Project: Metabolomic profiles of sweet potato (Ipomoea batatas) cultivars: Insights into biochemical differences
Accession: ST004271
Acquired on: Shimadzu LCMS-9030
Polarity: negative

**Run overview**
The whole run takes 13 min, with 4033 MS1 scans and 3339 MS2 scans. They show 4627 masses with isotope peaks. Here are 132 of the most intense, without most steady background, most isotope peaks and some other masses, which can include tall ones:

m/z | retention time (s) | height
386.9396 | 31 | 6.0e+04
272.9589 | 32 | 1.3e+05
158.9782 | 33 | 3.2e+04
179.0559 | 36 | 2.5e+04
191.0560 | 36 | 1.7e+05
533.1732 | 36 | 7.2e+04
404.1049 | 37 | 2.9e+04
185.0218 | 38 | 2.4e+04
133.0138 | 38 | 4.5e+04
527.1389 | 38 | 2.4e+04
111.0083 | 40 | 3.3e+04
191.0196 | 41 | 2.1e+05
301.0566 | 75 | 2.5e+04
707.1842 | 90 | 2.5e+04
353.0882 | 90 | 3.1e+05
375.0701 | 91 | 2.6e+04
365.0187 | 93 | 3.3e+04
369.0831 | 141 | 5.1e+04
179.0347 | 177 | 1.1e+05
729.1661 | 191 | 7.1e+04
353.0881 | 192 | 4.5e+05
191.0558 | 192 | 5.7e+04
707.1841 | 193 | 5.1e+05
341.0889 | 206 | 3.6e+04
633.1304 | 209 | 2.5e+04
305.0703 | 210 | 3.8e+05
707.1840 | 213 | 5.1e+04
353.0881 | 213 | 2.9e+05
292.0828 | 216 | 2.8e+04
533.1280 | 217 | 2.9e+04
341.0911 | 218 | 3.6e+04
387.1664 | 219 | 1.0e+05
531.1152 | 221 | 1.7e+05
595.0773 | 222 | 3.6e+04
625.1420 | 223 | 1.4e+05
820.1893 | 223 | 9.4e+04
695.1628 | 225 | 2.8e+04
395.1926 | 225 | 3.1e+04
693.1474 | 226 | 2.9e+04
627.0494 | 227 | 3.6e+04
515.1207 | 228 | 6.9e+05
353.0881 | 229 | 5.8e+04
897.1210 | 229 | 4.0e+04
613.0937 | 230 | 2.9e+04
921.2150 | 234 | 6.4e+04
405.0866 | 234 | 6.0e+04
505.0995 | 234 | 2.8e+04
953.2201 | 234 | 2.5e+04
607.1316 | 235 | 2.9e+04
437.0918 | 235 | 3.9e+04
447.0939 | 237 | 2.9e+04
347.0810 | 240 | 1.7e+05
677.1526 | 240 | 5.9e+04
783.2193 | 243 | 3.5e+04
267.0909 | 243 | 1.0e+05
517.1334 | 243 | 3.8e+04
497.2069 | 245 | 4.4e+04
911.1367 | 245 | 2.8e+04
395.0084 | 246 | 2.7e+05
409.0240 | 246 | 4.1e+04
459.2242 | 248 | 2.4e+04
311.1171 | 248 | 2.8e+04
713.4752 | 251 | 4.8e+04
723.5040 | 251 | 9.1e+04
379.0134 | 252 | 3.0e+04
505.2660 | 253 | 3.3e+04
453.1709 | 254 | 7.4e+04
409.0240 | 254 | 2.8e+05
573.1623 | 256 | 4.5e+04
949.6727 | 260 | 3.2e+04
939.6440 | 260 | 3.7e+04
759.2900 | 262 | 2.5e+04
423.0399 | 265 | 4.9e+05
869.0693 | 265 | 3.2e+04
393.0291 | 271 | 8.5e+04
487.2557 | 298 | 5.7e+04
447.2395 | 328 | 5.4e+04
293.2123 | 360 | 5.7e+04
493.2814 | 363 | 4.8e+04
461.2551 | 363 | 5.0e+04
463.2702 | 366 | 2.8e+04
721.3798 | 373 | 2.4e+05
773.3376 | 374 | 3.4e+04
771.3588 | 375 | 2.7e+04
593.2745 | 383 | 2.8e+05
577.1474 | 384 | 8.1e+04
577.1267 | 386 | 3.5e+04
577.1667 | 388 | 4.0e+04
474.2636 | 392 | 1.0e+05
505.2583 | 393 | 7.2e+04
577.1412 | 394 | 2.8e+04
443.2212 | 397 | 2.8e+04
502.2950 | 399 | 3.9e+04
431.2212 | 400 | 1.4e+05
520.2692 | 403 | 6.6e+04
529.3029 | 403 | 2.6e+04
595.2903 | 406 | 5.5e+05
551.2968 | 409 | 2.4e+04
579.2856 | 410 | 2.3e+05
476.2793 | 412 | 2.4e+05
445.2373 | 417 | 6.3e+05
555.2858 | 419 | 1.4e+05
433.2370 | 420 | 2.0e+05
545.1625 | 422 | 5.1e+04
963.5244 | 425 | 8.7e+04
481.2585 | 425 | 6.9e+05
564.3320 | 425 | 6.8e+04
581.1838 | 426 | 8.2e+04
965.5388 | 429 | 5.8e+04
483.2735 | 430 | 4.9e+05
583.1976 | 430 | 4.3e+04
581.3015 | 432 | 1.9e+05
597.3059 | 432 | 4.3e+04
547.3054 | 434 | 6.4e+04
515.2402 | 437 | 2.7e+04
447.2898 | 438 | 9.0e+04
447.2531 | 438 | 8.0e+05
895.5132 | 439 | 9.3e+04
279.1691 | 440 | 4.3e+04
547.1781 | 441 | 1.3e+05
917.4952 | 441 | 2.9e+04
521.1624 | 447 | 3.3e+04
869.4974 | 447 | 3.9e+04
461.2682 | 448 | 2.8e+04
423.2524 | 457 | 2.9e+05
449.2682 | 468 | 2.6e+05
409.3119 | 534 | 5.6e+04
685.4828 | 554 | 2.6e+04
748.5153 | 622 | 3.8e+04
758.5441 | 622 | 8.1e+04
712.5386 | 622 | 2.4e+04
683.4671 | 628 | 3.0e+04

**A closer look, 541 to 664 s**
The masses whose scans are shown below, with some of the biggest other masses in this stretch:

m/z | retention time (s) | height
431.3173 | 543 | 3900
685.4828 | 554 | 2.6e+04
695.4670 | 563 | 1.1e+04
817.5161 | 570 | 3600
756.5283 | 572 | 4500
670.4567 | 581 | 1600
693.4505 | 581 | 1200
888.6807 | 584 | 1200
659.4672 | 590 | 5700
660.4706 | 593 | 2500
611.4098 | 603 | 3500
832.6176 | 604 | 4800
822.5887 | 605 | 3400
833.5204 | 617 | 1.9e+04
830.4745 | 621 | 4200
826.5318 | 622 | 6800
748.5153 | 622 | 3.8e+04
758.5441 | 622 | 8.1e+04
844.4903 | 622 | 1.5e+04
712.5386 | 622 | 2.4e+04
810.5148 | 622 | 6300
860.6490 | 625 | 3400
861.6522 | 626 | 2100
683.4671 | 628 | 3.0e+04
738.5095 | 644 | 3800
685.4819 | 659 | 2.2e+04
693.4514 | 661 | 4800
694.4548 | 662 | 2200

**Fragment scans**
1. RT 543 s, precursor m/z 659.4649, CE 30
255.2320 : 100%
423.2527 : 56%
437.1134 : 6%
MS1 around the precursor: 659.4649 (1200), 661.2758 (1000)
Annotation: [M-H]- of C36H69O8P; a weak lead is CCCCCCC=CCCCCCCCC(=O)OC(COC(=O)CCCCCCCCCCCCCCC)COP(=O)(O)OC or something close to it. Estimated probability 0.54.
Annotated peaks:
255.2320 C16H31O2-
423.2527 C20H40O7P-

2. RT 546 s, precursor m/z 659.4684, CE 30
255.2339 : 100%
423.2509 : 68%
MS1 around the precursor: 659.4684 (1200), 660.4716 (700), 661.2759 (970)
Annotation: [M-H]- of C36H69O8P; a weak lead is CCCCCCC=CCCCCCCCC(=O)OC(COC(=O)CCCCCCCCCCCCCCC)COP(=O)(O)OC or something close to it. Estimated probability 0.54.
Annotated peaks:
255.2339 C16H31O2-
423.2509 C20H40O7P-

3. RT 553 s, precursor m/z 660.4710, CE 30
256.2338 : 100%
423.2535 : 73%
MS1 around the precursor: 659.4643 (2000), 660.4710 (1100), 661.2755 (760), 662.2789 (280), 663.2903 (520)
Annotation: Composition C36H68O8P-; not identified further. The selected precursor is its M+1 isotope peak.

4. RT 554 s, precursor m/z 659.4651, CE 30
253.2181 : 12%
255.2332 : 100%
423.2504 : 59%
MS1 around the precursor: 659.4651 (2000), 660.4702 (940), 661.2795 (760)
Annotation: [M-H]- of C36H69O8P; a weak lead is CCCCCCC=CCCCCCCCC(=O)OC(COC(=O)CCCCCCCCCCCCCCC)COP(=O)(O)OC or something close to it. Estimated probability 0.54.
Annotated peaks:
253.2181 C16H29O2-
255.2332 C16H31O2-
423.2504 C20H40O7P-

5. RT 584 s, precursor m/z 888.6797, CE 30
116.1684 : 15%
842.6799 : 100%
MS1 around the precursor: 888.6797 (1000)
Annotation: Tentative composition C49H94NO12-. This scan alone may not settle the call.

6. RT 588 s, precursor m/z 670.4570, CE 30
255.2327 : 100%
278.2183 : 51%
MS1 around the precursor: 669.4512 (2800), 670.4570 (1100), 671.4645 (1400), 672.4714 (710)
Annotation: Tentatively the lipid PA 34:3 (C37H67O8P, [M-H]-). The selected precursor is its M+1 isotope peak. Estimated probability 0.57.

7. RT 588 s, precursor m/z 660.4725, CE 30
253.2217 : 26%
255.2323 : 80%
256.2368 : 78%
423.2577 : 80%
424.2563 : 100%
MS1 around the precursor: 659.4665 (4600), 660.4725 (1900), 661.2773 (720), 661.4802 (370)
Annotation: Tentative composition C36H68O8P-. The selected precursor is its M+1 isotope peak.

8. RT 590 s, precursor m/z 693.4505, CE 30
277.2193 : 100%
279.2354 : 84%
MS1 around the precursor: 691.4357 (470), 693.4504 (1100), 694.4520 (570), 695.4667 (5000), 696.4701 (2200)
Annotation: Tentative composition C37H67NaO8P-. Another ion of the same compound would help confirm this.

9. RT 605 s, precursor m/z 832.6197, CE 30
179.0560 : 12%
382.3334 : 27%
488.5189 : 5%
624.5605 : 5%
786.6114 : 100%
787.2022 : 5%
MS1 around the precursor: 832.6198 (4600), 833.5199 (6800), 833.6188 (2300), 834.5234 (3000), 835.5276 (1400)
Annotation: Composition C45H86NO12-; not identified further. Estimated probability 1.00.
Annotated peaks:
179.0560 C6H11O6-
382.3334 C23H44NO3-
488.5189 C34H66N-
786.6114 C44H84NO10- (loss of CH2O2)

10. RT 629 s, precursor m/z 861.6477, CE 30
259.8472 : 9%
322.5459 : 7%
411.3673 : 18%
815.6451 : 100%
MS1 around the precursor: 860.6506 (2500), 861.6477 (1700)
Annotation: Composition C47H90NO12-; not identified further. The selected precursor is its M+1 isotope peak.

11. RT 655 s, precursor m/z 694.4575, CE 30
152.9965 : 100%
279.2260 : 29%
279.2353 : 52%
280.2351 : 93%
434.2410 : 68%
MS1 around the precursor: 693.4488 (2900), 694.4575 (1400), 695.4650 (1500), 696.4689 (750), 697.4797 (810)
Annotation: Tentative composition C39H66O8P-. The selected precursor is its M+1 isotope peak.

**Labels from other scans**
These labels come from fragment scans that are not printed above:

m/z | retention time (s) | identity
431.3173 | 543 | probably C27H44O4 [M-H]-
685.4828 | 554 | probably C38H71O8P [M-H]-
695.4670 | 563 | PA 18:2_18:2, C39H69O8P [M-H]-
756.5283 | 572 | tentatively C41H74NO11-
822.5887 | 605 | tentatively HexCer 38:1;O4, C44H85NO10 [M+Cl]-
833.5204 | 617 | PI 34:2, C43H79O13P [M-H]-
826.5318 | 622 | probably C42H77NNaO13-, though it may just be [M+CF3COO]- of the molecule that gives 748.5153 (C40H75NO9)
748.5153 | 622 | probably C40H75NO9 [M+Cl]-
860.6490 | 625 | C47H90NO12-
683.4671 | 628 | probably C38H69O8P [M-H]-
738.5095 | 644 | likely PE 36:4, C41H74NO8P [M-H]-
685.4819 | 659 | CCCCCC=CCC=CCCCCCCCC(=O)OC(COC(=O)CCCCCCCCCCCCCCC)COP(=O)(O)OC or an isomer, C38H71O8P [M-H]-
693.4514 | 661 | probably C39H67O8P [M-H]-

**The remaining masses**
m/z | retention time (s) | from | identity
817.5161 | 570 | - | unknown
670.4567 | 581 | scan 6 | perhaps an isotope peak of C37H66O8P-
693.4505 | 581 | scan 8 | tentatively C37H67NaO8P-
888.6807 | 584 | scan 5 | tentatively C49H94NO12-
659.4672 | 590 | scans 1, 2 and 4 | tentatively CCCCCCC=CCCCCCCCC(=O)OC(COC(=O)CCCCCCCCCCCCCCC)COP(=O)(O)OC or an isomer, C36H69O8P [M-H]-
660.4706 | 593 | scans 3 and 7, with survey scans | probably an isotope peak of 659.4672
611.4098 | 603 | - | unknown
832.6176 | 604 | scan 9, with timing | probably [M+HCOO]- of the molecule that gives 822.5887 (tentatively HexCer 38:1;O4)
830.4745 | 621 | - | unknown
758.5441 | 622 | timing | probably [M+HCOO]- of the molecule that gives 748.5153 (C40H75NO9)
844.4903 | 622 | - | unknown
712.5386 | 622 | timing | probably [M-H]- of the molecule that gives 748.5153 (C40H75NO9)
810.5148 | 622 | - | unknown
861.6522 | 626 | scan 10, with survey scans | probably an isotope peak of 860.6490
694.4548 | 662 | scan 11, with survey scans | probably an isotope peak of 693.4514

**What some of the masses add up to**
- At 605 s, 2 masses probably come from one molecule, tentatively HexCer 38:1;O4 (C44H85NO10): 822.5887 [M+Cl]- and 832.6176 [M+HCOO]-.
- At 622 s, 3 masses probably come from one molecule, C40H75NO9: 748.5153 [M+Cl]-, 712.5386 [M-H]- and 758.5441 [M+HCOO]-.